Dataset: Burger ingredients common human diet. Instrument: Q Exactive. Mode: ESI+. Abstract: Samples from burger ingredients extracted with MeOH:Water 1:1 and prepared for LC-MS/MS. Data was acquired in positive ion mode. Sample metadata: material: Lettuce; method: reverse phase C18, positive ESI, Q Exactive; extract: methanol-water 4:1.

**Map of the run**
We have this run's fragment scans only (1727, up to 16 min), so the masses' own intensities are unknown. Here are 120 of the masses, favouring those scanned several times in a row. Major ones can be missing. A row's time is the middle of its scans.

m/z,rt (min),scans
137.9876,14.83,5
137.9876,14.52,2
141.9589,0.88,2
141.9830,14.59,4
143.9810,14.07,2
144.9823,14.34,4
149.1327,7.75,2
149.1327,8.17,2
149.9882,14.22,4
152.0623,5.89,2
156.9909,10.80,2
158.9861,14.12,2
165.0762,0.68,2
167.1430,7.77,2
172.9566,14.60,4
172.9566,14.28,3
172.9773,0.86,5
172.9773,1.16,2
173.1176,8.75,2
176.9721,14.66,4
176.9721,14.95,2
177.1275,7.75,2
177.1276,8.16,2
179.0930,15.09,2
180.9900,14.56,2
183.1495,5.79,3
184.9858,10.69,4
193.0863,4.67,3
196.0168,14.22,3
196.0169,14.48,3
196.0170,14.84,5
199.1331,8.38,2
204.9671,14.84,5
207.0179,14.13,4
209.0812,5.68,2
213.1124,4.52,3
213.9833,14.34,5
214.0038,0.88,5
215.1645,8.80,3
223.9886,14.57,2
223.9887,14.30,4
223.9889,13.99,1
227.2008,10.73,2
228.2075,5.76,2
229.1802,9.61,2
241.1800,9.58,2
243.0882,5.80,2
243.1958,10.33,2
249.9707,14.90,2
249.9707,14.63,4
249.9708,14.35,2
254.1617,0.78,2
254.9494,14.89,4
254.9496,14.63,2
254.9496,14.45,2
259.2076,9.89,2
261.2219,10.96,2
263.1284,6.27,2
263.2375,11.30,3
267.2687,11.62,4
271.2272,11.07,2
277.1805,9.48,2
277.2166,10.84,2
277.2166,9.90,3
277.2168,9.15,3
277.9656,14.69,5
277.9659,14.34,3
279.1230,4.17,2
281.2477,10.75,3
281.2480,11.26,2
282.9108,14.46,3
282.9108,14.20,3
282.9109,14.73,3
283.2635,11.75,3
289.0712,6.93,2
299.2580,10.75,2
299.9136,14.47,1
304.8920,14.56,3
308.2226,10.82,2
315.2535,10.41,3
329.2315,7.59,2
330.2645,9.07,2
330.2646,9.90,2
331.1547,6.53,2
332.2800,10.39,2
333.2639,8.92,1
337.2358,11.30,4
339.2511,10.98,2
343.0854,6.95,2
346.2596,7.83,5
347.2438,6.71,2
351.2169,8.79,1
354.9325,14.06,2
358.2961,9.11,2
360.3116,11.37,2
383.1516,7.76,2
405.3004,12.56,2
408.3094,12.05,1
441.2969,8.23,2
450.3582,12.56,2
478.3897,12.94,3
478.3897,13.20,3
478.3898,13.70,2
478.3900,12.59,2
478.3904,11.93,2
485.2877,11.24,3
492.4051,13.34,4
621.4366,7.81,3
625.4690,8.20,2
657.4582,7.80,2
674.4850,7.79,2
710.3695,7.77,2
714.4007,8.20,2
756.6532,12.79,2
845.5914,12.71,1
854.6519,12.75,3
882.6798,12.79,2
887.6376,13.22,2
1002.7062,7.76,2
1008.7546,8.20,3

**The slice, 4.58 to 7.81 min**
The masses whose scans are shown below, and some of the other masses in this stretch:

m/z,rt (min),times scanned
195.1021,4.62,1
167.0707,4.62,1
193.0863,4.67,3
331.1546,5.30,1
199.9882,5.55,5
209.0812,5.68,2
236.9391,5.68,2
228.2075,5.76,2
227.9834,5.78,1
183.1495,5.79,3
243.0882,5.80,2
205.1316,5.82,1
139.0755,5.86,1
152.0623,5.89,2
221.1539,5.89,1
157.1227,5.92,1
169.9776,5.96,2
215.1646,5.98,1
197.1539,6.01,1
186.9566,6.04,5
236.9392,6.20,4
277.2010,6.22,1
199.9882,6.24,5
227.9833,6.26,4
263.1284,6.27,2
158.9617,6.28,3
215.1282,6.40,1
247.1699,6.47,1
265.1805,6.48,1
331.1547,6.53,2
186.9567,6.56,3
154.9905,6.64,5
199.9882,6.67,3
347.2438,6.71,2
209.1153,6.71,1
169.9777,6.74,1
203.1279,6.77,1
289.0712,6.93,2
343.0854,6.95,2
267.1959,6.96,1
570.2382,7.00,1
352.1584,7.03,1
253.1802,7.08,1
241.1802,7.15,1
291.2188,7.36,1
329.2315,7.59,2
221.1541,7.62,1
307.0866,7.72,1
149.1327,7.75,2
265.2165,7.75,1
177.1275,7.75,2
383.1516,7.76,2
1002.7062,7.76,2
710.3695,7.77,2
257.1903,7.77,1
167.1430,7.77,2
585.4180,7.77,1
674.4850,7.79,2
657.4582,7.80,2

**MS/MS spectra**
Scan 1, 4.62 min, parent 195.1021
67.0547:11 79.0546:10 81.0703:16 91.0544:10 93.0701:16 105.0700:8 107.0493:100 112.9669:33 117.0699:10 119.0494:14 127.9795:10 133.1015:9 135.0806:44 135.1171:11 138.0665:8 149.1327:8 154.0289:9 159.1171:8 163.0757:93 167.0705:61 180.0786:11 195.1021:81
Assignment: [M+H]+ of C11H14O3; best candidate, uncertain: 2,6-Dimethoxy-4-(1-propenyl)phenol, CC=Cc1cc(OC)c(O)c(OC)c1.
Peak assignments:
- 67.0547: C5H7+
- 79.0546: C6H7+
- 81.0703: C6H9+
- 91.0544: C7H7+
- 93.0701: C7H9+
- 105.0700: C8H9+ loss of C3H6O3
- 107.0493: C7H7O+ loss of C4H8O2
- 117.0699: C9H9+ loss of C2H6O3
- 119.0494: C8H7O+ loss of C3H8O2
- 133.1015: C10H13+ loss of CH2O3
- 135.0806: C9H11O+ loss of C2H4O2
- 163.0757: C10H11O2+ loss of CH4O
- 167.0705: C9H11O3+ loss of C2H4
- 180.0786: C10H12O3+•
- 195.1021: C11H15O3+ precursor
Ranked candidates for C11H14O3 [M+H]+:
- 2,6-Dimethoxy-4-(1-propenyl)phenol, CC=Cc1cc(OC)c(O)c(OC)c1: 0.64
- COc1cc2c(c(OC)c1O)CCC2: 0.04
- other: 0.32

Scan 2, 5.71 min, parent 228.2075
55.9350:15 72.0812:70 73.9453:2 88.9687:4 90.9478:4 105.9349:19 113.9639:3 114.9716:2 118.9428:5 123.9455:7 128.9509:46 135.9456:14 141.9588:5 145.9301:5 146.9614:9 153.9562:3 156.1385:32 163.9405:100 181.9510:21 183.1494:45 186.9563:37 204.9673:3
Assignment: Tentative composition C12H26N3O+. A better scan would help confirm this. Some main peaks are unassigned, so the spectrum may be mixed.

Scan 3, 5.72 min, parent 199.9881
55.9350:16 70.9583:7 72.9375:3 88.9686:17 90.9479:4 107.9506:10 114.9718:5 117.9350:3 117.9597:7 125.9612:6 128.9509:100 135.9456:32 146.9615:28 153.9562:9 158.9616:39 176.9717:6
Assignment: Reads as inorganic or metal-containing ion.

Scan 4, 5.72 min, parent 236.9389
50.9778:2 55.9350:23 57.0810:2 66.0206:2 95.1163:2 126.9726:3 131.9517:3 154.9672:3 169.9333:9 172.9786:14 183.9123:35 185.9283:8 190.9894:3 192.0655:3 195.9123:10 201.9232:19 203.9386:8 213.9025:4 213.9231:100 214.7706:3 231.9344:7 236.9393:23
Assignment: Reads as inorganic or metal-containing ion.

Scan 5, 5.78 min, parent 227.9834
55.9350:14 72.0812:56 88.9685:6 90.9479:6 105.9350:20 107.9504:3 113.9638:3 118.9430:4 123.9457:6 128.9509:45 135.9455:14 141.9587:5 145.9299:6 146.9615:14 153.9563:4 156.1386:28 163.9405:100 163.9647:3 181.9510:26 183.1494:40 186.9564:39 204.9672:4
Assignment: Reads as inorganic or metal-containing ion.

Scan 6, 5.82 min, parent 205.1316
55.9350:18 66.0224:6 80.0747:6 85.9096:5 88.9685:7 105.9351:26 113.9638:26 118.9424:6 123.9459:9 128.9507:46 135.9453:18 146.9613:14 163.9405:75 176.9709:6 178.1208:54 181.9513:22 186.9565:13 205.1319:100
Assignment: Composition C10H18N2NaO+; not identified further. Another ion of the same compound would help confirm this. Some main peaks are unassigned, so the spectrum may be mixed.

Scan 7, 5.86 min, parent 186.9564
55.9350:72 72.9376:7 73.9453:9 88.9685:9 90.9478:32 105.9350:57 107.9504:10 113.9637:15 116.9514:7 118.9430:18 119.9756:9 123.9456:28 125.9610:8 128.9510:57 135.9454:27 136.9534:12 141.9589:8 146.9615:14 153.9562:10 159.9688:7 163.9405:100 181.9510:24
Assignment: Reads as inorganic or metal-containing ion.

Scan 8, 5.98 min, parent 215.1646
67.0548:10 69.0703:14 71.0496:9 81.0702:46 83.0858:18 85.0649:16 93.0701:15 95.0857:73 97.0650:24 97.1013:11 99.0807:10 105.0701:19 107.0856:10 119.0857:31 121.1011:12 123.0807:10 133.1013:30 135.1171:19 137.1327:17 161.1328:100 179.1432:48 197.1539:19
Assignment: C12H23O3+; most likely C12H22O3 as [M+H]+. No structure assigned.
Peak assignments:
- 67.0548: C5H7+
- 69.0703: C5H9+
- 71.0496: C4H7O+
- 81.0702: C6H9+
- 83.0858: C6H11+
- 85.0649: C5H9O+
- 93.0701: C7H9+
- 95.0857: C7H11+
- 97.0650: C6H9O+
- 97.1013: C7H13+
- 99.0807: C6H11O+
- 105.0701: C8H9+
- 107.0856: C8H11+
- 119.0857: C9H11+
- 133.1013: C10H13+
- 135.1171: C10H15+
- 137.1327: C10H17+ loss of C2H6O3
- 161.1328: C12H17+ loss of 3 H2O
- 179.1432: C12H19O+ loss of 2 H2O
- 197.1539: C12H21O2+ loss of H2O

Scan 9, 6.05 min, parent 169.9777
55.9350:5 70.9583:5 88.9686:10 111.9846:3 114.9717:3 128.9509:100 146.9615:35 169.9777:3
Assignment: Reads as inorganic or metal-containing ion.

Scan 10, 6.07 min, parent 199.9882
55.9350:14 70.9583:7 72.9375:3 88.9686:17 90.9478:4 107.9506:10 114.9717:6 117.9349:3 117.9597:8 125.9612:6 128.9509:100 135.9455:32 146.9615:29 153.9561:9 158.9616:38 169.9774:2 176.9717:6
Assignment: Reads as inorganic or metal-containing ion.

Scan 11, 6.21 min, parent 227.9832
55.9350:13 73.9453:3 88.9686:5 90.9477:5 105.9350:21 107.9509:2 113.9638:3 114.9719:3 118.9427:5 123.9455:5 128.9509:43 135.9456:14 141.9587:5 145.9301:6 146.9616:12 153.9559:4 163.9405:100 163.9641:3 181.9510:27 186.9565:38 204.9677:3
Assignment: Reads as inorganic or metal-containing ion.

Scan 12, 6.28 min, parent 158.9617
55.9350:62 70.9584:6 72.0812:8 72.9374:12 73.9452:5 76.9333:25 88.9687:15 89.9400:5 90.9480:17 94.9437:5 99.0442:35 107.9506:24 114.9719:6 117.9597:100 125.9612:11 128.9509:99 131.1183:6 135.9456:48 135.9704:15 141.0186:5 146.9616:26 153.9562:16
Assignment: Reads as salt cluster ion.

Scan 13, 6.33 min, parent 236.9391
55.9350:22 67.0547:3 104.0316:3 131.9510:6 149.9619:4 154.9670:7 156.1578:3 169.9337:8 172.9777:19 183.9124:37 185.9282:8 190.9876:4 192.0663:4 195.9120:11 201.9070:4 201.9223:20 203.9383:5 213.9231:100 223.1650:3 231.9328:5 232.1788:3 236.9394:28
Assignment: Reads as inorganic or metal-containing ion.

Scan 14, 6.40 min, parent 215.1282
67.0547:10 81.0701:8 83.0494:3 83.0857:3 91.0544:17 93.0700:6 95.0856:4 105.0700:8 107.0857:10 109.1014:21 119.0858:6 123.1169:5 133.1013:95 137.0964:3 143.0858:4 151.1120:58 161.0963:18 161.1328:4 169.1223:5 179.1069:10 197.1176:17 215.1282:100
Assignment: Tentatively the lipid FA 11:2;O2 (C11H18O4, [M+H]+).
Peak assignments:
- 67.0547: C5H7+
- 81.0701: C6H9+
- 91.0544: C7H7+
- 93.0700: C7H9+
- 95.0856: C7H11+
- 105.0700: C8H9+
- 107.0857: C8H11+
- 109.1014: C8H13+
- 119.0858: C9H11+
- 123.1169: C9H15+ loss of C2H4O4
- 133.1013: C10H13+
- 143.0858: C11H11+
- 151.1120: C10H15O+ loss of CH2O2 + H2O
- 161.0963: C11H13O+ loss of 3 H2O
- 169.1223: C10H17O2+ loss of CH2O2
- 179.1069: C11H15O2+ loss of 2 H2O
- 197.1176: C11H17O3+ loss of H2O
- 215.1282: C11H19O4+ precursor

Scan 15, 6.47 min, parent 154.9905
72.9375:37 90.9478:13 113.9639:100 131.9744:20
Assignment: Reads as inorganic or metal-containing ion.

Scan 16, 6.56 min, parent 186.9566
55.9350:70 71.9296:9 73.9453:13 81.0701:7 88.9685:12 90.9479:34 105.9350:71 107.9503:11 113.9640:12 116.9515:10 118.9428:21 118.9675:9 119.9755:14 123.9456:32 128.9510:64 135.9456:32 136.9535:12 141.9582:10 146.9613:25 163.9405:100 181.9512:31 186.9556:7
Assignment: Reads as inorganic or metal-containing ion.

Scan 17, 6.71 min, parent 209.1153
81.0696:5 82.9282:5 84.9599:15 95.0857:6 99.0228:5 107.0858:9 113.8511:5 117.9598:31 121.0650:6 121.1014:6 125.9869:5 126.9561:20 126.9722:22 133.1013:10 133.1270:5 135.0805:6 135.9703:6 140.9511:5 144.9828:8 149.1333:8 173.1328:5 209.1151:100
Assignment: Composition C10H18NaO3+; not identified further. Another ion of the same compound would help confirm this.

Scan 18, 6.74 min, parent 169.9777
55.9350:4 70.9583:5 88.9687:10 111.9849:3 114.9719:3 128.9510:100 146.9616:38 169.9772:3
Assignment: Reads as inorganic or metal-containing ion.

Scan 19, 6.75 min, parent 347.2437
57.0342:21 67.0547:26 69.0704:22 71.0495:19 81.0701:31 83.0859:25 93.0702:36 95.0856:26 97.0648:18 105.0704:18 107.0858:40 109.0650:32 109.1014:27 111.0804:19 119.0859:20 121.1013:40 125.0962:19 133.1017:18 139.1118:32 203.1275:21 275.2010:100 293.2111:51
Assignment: Tentatively the lipid FA 18:1;O4 (C18H34O6, [M+H]+).
Peak assignments:
- 57.0342: C3H5O+
- 67.0547: C5H7+
- 69.0704: C5H9+
- 71.0495: C4H7O+
- 81.0701: C6H9+
- 83.0859: C6H11+
- 93.0702: C7H9+
- 95.0856: C7H11+
- 97.0648: C6H9O+
- 105.0704: C8H9+
- 107.0858: C8H11+
- 109.0650: C7H9O+
- 109.1014: C8H13+
- 111.0804: C7H11O+
- 119.0859: C9H11+
- 125.0962: C8H13O+
- 133.1017: C10H13+
- 139.1118: C9H15O+
- 203.1275: C10H19O4+
- 275.2010: C18H27O2+
- 293.2111: C18H29O3+ loss of 3 H2O

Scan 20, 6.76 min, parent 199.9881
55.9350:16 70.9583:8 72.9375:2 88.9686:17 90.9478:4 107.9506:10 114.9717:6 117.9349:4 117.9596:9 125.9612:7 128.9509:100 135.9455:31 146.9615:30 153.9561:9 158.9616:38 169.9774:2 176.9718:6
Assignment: Reads as inorganic or metal-containing ion.

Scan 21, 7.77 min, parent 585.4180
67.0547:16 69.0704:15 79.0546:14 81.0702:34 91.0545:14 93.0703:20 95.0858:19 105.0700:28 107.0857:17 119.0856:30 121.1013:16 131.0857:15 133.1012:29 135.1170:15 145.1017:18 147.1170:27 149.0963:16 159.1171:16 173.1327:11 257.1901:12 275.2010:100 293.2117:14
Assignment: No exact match. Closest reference: alisol A 24-acetate, CC(=O)OC(C(O)CC(C)C1=C2CC(O)C3C4(C)CCC(=O)C(C)(C)C4CCC3(C)C2(C)CC1)C(C)(C)O ([M+H-H2O]+ 515.3731), shifted by +70.0419 (+C4H6O). That gives C36H57O6+. The formula is firmer than the structure.
Peak assignments:
- 67.0547: C5H7+
- 69.0704: C5H9+
- 79.0546: C6H7+
- 81.0702: C6H9+
- 91.0545: C7H7+
- 93.0703: C7H9+
- 95.0858: C7H11+
- 105.0700: C8H9+
- 107.0857: C8H11+
- 119.0856: C9H11+
- 131.0857: C10H11+
- 133.1012: C10H13+
- 135.1170: C10H15+
- 145.1017: C11H13+
- 147.1170: C11H15+
- 149.0963: C10H13O+
- 159.1171: C12H15+
- 173.1327: C13H17+
- 257.1901: C18H25O+

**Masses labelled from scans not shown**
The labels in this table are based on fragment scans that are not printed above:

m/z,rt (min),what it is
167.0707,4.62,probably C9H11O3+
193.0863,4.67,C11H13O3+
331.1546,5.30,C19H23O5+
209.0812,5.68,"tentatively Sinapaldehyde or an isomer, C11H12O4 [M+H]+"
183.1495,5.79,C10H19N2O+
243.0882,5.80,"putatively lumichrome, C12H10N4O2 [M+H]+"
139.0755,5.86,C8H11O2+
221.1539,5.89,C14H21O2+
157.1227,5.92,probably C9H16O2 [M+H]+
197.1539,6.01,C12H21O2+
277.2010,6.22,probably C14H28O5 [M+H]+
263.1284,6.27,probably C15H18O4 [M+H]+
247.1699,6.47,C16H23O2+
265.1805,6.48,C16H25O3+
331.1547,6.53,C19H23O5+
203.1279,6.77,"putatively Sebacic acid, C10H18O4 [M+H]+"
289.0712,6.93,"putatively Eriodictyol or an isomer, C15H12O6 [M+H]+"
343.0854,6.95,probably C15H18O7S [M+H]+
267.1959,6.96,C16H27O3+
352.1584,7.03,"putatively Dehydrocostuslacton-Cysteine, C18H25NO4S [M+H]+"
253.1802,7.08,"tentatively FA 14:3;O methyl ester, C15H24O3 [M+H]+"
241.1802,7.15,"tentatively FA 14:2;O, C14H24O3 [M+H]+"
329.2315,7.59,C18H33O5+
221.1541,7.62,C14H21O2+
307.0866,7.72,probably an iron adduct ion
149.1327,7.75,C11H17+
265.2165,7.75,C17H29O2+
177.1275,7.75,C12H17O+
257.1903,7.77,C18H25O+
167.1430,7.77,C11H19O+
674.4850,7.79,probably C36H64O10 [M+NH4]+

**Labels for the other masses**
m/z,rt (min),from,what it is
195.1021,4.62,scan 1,"tentatively 2,6-Dimethoxy-4-(1-propenyl)phenol, C11H14O3 [M+H]+"
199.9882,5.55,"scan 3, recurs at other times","probably an inorganic or metal-containing ion (perhaps background, or a peak's tail)"
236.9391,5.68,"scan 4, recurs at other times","probably an inorganic or metal-containing ion (perhaps background, or a peak's tail)"
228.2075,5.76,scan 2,tentatively C12H26N3O+ (the spectrum may be mixed)
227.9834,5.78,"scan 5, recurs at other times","probably an inorganic or metal-containing ion (perhaps background, or a peak's tail)"
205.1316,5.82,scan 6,probably C10H18N2NaO+ (the spectrum may be mixed)
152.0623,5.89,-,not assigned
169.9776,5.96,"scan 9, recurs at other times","probably an inorganic or metal-containing ion (perhaps background, or a peak's tail)"
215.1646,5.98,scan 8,probably C12H22O3 [M+H]+
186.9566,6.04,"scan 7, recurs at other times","probably an inorganic or metal-containing ion (perhaps background, or a peak's tail)"
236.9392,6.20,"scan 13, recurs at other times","probably an inorganic or metal-containing ion (perhaps background, or a peak's tail)"
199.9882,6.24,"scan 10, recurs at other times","probably an inorganic or metal-containing ion (perhaps background, or a peak's tail)"
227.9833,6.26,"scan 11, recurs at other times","probably an inorganic or metal-containing ion (perhaps background, or a peak's tail)"
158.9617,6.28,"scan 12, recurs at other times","probably a salt cluster ion (perhaps background, or a peak's tail)"
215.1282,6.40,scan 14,"tentatively FA 11:2;O2, C11H18O4 [M+H]+"
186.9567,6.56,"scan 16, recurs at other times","probably an inorganic or metal-containing ion (perhaps background, or a peak's tail)"
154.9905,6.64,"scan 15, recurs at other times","probably an inorganic or metal-containing ion (perhaps background, or a peak's tail)"
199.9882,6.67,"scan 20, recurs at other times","probably an inorganic or metal-containing ion (perhaps background, or a peak's tail)"
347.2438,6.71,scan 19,"tentatively FA 18:1;O4, C18H34O6 [M+H]+"
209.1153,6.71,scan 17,probably C10H18NaO3+
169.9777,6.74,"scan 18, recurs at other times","probably an inorganic or metal-containing ion (perhaps background, or a peak's tail)"
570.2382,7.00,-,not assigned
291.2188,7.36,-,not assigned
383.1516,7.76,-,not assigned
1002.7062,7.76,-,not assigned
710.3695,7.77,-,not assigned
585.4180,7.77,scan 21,C36H57O6+
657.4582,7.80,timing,probably [M+H]+ of the molecule that gives 674.4850 (C36H64O10)

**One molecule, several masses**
- At 7.79 min, 2 masses probably come from one molecule, C36H64O10: 674.4850 [M+NH4]+ and 657.4582 [M+H]+.